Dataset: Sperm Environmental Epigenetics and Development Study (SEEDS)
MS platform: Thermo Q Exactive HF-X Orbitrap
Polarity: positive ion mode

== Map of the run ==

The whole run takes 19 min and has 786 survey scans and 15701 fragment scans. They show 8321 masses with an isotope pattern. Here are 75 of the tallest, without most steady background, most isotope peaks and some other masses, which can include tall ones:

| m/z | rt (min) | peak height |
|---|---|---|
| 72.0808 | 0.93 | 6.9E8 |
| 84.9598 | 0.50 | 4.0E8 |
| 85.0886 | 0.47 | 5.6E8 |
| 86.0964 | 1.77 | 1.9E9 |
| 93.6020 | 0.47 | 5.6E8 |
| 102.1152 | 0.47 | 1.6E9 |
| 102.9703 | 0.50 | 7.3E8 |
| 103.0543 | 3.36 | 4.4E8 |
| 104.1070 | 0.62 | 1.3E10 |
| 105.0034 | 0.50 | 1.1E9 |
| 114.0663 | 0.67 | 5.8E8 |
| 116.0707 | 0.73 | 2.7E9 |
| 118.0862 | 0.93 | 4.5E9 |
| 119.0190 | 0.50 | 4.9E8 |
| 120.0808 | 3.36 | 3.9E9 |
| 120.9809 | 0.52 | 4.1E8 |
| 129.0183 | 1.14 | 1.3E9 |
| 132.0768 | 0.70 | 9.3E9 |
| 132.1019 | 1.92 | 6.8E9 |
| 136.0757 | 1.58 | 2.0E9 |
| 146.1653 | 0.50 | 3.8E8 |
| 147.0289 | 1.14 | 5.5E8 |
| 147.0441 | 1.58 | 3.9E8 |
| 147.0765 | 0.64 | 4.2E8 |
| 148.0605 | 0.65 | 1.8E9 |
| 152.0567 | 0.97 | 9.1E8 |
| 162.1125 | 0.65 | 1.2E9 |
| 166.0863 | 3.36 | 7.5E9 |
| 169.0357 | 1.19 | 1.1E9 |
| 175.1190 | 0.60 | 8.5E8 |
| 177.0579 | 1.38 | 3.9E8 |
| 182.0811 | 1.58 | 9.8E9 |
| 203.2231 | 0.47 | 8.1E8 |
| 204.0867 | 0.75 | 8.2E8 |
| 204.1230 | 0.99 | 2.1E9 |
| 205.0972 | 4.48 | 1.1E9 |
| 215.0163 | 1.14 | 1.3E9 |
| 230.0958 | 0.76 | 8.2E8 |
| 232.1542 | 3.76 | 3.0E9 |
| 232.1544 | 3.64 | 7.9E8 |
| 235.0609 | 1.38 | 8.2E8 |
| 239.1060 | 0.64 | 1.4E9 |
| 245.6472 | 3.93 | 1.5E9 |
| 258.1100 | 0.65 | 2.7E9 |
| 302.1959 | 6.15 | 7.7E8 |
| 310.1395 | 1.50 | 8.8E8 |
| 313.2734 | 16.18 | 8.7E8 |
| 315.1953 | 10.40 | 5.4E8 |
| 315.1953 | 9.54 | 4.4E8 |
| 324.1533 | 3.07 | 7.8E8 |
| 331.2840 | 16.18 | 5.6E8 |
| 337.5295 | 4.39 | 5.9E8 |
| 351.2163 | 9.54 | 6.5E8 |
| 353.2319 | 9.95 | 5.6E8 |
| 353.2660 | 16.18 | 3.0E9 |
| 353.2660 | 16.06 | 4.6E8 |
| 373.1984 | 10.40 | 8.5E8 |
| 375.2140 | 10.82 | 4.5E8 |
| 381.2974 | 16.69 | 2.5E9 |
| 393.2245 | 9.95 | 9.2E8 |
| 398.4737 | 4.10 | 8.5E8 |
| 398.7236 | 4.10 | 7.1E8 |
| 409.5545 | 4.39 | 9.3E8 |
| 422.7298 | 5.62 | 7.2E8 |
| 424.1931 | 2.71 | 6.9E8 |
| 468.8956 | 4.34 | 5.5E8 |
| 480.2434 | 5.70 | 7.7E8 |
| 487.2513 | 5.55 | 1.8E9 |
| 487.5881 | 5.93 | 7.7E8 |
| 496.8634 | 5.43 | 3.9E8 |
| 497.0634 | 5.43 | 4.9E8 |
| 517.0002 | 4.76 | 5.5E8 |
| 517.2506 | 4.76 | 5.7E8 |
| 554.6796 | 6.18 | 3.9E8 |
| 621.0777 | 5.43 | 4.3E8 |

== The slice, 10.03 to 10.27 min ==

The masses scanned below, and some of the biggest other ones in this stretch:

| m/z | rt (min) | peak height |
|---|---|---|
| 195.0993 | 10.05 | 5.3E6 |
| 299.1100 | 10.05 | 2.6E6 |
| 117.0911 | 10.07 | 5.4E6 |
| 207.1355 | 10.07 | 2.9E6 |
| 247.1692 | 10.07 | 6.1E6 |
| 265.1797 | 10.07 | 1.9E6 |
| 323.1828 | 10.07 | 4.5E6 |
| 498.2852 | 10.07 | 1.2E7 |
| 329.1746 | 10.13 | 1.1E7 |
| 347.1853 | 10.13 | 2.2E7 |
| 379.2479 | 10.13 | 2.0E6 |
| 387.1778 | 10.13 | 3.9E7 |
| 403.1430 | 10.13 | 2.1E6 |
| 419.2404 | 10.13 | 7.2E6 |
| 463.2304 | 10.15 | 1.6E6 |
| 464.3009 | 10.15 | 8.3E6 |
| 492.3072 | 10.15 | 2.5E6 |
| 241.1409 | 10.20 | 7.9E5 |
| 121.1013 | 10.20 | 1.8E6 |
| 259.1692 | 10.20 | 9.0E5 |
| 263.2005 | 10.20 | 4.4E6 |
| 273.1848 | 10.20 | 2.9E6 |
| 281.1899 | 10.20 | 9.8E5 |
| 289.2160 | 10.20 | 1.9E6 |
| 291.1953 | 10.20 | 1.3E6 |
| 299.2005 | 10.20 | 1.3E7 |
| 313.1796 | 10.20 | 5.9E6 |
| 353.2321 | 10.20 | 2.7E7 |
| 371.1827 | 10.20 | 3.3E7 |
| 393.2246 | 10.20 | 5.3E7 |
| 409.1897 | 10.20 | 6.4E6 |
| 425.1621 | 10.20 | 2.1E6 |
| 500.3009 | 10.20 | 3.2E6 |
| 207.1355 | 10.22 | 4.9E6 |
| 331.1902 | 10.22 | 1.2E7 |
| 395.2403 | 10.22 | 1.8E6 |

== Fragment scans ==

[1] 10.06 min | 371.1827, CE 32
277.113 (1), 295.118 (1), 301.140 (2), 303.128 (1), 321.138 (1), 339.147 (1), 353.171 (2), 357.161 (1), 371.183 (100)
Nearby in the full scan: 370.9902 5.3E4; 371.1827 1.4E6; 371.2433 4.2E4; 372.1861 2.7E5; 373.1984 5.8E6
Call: Ion C20H28NaO5+, likely [M+Na]+ of C20H28O5; structure open.

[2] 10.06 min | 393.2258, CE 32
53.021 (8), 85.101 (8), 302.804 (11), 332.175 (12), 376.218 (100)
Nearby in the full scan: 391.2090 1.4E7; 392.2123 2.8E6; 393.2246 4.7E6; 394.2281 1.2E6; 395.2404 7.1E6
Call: Best ion formula, uncertain: C20H34NaO6+. This scan alone may not settle the call. Some main peaks are unassigned, so the spectrum may be mixed.

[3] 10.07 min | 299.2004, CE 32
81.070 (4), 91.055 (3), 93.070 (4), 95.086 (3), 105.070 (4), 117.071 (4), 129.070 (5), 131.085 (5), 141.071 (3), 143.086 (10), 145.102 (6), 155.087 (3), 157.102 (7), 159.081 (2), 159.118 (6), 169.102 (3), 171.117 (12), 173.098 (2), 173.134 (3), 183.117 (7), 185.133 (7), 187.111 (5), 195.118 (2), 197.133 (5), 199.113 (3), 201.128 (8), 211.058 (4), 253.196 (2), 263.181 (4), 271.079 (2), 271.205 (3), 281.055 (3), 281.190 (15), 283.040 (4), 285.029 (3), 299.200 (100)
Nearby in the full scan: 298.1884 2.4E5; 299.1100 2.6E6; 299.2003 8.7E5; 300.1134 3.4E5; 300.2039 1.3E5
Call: Ion formula C20H27O2+; adduct and structure open. (p = 1.00).
Candidates for C20H30O4 [M+H-2H2O]+, with the chance of each: Prostaglandin J2, CCCCCC(O)C=CC1C(=O)C=CC1CC=CCCCC(=O)O, p=0.12; none of these, p=0.88
Annotated peaks: 81.070 = C6H9+; 91.055 = C7H7+; 93.070 = C7H9+; 95.086 = C7H11+; 105.070 = C8H9+; 117.071 = C9H9+; 129.070 = C10H9+; 131.085 = C10H11+; 141.071 = C11H9+; 143.086 = C11H11+; 145.102 = C11H13+; 157.102 = C12H13+; 159.081 = C11H11O+; 159.118 = C12H15+; 169.102 = C13H13+; 171.117 = C13H15+; 173.134 = C13H17+; 183.117 = C14H15+; 185.133 = C14H17+; 187.111 = C13H15O+; 197.133 = C15H17+; 199.113 = C14H15O+; 201.128 = C14H17O+; 271.205 = C19H27O+; 281.190 = C20H25O+; 299.200 = precursor

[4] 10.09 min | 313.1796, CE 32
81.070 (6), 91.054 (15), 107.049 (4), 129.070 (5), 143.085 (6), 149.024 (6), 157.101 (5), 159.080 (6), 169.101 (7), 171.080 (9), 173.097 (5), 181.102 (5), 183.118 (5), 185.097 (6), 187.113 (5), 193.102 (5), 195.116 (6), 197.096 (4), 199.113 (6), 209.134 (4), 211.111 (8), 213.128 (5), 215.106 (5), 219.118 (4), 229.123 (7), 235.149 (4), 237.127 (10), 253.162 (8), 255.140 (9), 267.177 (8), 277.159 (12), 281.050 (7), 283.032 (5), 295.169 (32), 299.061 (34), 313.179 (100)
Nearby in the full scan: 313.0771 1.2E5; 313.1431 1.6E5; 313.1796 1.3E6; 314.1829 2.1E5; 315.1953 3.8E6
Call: Mass differences fit H2O to 295.169, 2 H2O to 277.159. By mass alone: 169.101 C13H13+, 157.101 C12H13+, 129.070 C10H9+, 107.049 C7H7O+, 91.054 C7H7+, 81.070 C6H9+. Commonly read as 91.054 (benzyl or tropylium), though other structures fit. Formula: undetermined. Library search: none.

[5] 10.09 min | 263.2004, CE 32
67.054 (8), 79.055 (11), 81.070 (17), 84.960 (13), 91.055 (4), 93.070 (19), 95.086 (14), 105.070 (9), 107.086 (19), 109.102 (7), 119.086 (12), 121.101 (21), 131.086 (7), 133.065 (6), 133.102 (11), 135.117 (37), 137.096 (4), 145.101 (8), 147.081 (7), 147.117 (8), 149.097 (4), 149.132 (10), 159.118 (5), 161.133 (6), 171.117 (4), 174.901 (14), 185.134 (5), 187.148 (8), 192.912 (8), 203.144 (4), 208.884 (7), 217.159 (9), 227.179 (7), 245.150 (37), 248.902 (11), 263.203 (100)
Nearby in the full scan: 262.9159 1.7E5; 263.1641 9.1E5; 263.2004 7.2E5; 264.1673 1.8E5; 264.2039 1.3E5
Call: By mass alone: 161.133 C12H17+, 149.132 C11H17+, 149.097 C10H13O+, 147.117 C11H15+, 145.101 C11H13+, 137.096 C9H13O+, 135.117 C10H15+, 133.102 C10H13+, 131.086 C10H11+, 121.101 C9H13+, 119.086 C9H11+, 109.102 C8H13+, 107.086 C8H11+, 105.070 C8H9+, 95.086 C7H11+, 93.070 C7H9+, 91.055 C7H7+, 81.070 C6H9+, 79.055 C6H7+, 67.054 C5H7+. Formula: undetermined. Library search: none. The spectrum may be mixed.

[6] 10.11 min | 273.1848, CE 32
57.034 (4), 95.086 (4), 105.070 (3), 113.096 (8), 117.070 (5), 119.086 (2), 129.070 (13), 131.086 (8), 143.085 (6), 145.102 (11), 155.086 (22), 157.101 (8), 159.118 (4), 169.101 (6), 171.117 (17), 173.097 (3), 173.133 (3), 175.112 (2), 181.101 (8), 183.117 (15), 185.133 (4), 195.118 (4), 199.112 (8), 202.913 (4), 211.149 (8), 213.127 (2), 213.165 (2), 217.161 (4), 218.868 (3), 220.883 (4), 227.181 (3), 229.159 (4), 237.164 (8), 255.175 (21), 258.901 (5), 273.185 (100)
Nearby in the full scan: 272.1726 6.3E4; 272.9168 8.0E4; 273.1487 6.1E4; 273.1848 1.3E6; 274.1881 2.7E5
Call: Ion formula C18H25O2+; adduct and structure open. (p = 1.00).
Annotated peaks: 57.034 = C3H5O+; 95.086 = C7H11+; 105.070 = C8H9+; 113.096 = C7H13O+; 117.070 = C9H9+; 119.086 = C9H11+; 129.070 = C10H9+; 131.086 = C10H11+; 143.085 = C11H11+; 145.102 = C11H13+; 155.086 = C12H11+; 157.101 = C12H13+; 159.118 = C12H15+; 169.101 = C13H13+; 171.117 = C13H15+; 173.097 = C12H13O+; 173.133 = C13H17+; 175.112 = C12H15O+; 183.117 = C14H15+; 185.133 = C14H17+; 199.112 = C14H15O+; 211.149 = C16H19+; 213.127 = C15H17O+; 213.165 = C16H21+; 229.159 = C16H21O+; 237.164 = C18H21+; 255.175 = C18H23O+; 273.185 = precursor

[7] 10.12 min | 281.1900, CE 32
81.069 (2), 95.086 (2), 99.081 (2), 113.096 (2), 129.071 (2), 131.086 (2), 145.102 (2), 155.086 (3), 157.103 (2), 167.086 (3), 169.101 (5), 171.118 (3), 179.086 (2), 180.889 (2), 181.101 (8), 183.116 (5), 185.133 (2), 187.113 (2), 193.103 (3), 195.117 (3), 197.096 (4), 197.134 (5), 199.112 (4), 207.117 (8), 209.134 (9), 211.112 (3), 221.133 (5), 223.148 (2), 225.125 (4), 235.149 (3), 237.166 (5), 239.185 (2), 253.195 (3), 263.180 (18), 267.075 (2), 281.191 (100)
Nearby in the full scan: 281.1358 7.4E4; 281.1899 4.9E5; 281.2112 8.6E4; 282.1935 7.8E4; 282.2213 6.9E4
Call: Ion formula C20H25O+; adduct and structure open. (p = 0.99).
Annotated peaks: 81.069 = C6H9+; 95.086 = C7H11+; 99.081 = C6H11O+; 113.096 = C7H13O+; 129.071 = C10H9+; 131.086 = C10H11+; 145.102 = C11H13+; 155.086 = C12H11+; 167.086 = C13H11+; 169.101 = C13H13+; 179.086 = C14H11+; 181.101 = C14H13+; 183.116 = C14H15+; 185.133 = C14H17+; 195.117 = C15H15+; 197.096 = C14H13O+; 199.112 = C14H15O+; 207.117 = C16H15+; 209.134 = C16H17+; 211.112 = C15H15O+; 221.133 = C17H17+; 223.148 = C17H19+; 235.149 = C18H19+; 253.195 = C19H25+; 263.180 = C20H23+; 281.191 = precursor

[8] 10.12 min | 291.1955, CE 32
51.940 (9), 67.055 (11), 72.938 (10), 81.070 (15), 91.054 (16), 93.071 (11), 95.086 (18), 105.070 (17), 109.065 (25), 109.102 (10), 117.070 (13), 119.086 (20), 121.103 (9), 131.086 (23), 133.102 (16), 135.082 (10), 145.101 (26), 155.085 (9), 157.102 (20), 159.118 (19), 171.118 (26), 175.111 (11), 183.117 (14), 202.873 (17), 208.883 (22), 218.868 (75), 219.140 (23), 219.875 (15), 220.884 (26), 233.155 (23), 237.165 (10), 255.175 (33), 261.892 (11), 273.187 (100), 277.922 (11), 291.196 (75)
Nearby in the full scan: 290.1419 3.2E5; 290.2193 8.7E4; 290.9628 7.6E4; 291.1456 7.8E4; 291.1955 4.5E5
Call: Ion formula C18H27O3+; adduct and structure open.

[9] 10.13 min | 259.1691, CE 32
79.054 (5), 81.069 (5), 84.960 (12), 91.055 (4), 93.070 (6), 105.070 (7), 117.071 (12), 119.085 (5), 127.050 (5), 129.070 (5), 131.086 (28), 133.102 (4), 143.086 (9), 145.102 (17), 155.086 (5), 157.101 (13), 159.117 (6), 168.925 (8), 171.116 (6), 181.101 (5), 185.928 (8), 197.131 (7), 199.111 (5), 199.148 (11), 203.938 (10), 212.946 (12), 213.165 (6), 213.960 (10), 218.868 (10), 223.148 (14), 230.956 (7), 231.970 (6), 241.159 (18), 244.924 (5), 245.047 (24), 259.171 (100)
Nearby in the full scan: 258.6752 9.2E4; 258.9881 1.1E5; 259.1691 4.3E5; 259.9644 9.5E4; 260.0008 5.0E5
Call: Ion formula C17H23O2+; adduct and structure open. (p = 1.00).
Annotated peaks: 79.054 = C6H7+; 81.069 = C6H9+; 91.055 = C7H7+; 93.070 = C7H9+; 105.070 = C8H9+; 117.071 = C9H9+; 119.085 = C9H11+; 129.070 = C10H9+; 131.086 = C10H11+; 133.102 = C10H13+; 143.086 = C11H11+; 145.102 = C11H13+; 155.086 = C12H11+; 157.101 = C12H13+; 159.117 = C12H15+; 171.116 = C13H15+; 181.101 = C14H13+; 199.148 = C15H19+; 223.148 = C17H19+; 241.159 = C17H21O+; 259.171 = precursor

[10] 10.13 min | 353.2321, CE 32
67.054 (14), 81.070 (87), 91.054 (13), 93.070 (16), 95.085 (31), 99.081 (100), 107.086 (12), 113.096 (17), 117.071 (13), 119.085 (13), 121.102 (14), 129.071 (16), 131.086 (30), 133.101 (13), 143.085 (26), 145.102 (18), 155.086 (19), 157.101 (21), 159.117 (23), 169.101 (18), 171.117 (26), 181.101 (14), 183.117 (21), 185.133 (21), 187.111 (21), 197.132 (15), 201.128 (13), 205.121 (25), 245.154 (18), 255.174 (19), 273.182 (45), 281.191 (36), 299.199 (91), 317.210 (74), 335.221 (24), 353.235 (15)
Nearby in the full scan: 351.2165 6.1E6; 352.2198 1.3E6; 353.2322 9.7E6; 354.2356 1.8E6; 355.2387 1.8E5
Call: Ion formula C20H33O5+; adduct and structure open. (p = 1.00).
Annotated peaks: 67.054 = C5H7+; 81.070 = C6H9+; 91.054 = C7H7+; 93.070 = C7H9+; 95.085 = C7H11+; 99.081 = C6H11O+; 107.086 = C8H11+; 113.096 = C7H13O+; 119.085 = C9H11+; 121.102 = C9H13+; 131.086 = C10H11+; 133.101 = C10H13+; 143.085 = C11H11+; 145.102 = C11H13+; 155.086 = C12H11+; 157.101 = C12H13+; 159.117 = C12H15+; 169.101 = C13H13+; 171.117 = C13H15+; 181.101 = C14H13+; 183.117 = C14H15+; 185.133 = C14H17+; 187.111 = C13H15O+; 255.174 = C18H23O+; 281.191 = C20H25O+; 317.210 = C20H29O3+; 335.221 = C20H31O4+; 353.235 = precursor

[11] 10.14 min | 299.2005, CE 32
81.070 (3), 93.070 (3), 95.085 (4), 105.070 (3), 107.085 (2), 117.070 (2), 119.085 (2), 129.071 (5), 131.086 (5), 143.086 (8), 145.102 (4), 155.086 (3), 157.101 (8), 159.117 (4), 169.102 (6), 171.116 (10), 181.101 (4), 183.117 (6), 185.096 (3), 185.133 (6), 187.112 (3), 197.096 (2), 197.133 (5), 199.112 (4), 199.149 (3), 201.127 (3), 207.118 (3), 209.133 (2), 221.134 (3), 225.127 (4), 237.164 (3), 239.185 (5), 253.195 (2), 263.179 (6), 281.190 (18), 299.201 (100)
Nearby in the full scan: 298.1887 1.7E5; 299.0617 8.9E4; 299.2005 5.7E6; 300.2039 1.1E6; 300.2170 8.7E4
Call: Ion formula C20H27O2+; adduct and structure open. (p = 1.00).
Annotated peaks: 81.070 = C6H9+; 93.070 = C7H9+; 95.085 = C7H11+; 105.070 = C8H9+; 107.085 = C8H11+; 117.070 = C9H9+; 119.085 = C9H11+; 129.071 = C10H9+; 131.086 = C10H11+; 143.086 = C11H11+; 145.102 = C11H13+; 155.086 = C12H11+; 157.101 = C12H13+; 159.117 = C12H15+; 169.102 = C13H13+; 171.116 = C13H15+; 181.101 = C14H13+; 183.117 = C14H15+; 185.096 = C13H13O+; 185.133 = C14H17+; 187.112 = C13H15O+; 197.096 = C14H13O+; 197.133 = C15H17+; 199.112 = C14H15O+; 199.149 = C15H19+; 201.127 = C14H17O+; 209.133 = C16H17+; 237.164 = C18H21+; 253.195 = C19H25+; 263.179 = C20H23+; 281.190 = C20H25O+; 299.201 = precursor

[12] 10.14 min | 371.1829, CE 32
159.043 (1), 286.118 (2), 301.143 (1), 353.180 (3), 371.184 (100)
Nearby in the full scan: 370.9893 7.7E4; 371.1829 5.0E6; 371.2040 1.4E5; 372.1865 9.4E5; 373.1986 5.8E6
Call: Best ion formula, uncertain: C20H28NaO5+. This scan alone may not settle the call.

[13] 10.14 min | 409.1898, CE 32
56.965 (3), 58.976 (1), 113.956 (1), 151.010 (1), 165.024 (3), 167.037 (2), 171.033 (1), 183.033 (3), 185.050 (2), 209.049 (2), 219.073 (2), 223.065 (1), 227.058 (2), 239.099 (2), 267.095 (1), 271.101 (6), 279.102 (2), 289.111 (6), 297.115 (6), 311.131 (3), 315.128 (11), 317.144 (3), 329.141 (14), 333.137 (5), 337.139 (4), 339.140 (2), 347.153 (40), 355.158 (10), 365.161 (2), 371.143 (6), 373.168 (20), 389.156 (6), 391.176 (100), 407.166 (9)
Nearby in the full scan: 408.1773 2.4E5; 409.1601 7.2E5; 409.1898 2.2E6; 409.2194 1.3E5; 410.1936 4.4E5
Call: Likely metal adduct ion. (p = 0.63)

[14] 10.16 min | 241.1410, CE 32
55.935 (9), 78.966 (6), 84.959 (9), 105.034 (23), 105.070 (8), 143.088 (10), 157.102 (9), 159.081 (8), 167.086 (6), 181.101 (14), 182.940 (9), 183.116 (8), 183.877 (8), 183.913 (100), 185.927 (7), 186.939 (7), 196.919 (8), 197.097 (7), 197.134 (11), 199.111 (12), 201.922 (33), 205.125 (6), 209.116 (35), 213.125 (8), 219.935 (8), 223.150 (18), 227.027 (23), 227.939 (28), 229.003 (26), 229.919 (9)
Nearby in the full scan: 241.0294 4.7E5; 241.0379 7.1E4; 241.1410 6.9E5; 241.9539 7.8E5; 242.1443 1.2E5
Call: Likely inorganic or metal-containing ion. This scan alone may not settle the call. (p = 0.78) The spectrum may be mixed.

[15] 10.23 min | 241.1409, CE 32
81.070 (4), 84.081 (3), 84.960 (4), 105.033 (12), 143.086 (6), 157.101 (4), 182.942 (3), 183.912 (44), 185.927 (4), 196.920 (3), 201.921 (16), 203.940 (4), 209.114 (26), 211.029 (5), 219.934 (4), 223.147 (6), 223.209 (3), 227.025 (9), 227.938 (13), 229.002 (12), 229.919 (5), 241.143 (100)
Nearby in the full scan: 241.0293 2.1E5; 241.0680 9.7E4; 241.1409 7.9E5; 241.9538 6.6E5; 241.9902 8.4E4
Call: Mass differences fit CH4O to 209.114. Formula: undetermined. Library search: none.

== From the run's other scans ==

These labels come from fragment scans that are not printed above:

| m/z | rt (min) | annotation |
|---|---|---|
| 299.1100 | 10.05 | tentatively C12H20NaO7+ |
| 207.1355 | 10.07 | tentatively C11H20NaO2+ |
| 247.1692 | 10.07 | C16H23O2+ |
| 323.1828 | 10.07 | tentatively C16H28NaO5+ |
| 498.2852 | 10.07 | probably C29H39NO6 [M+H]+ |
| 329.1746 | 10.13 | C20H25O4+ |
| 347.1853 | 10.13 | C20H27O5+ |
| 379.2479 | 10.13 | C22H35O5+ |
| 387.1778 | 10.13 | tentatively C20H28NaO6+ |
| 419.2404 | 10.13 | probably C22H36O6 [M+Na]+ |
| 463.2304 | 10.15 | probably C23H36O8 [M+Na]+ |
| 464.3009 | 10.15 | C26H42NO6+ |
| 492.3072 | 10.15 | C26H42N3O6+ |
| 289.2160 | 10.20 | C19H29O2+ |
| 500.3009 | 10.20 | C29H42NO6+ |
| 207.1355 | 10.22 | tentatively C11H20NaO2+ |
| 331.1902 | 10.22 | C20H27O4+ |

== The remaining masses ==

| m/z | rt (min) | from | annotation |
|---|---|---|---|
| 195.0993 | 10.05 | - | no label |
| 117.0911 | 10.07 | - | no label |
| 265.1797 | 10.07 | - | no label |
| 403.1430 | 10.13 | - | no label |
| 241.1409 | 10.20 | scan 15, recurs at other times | no label (perhaps background, or a peak's tail) |
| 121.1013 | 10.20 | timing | probably an in-source fragment of the molecule that gives 353.2321 (C20H33O5+) |
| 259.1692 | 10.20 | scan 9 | C17H23O2+ |
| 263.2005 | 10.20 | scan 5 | no label |
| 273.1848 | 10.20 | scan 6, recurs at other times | C18H25O2+ (perhaps background, or a peak's tail) |
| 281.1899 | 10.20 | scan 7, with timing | C20H25O+, probably an in-source fragment of the molecule that gives 353.2321 (C20H33O5+) |
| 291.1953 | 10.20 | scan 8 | probably C18H27O3+ |
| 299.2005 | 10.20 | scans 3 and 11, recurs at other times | C20H27O2+ (perhaps background, or a peak's tail) |
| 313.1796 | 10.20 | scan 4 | no label |
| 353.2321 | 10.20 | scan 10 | C20H33O5+ |
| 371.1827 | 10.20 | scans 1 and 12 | probably C20H28O5 [M+Na]+ |
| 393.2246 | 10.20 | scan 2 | tentatively C20H34NaO6+ (the spectrum may be mixed) |
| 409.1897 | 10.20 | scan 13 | probably a metal adduct ion |
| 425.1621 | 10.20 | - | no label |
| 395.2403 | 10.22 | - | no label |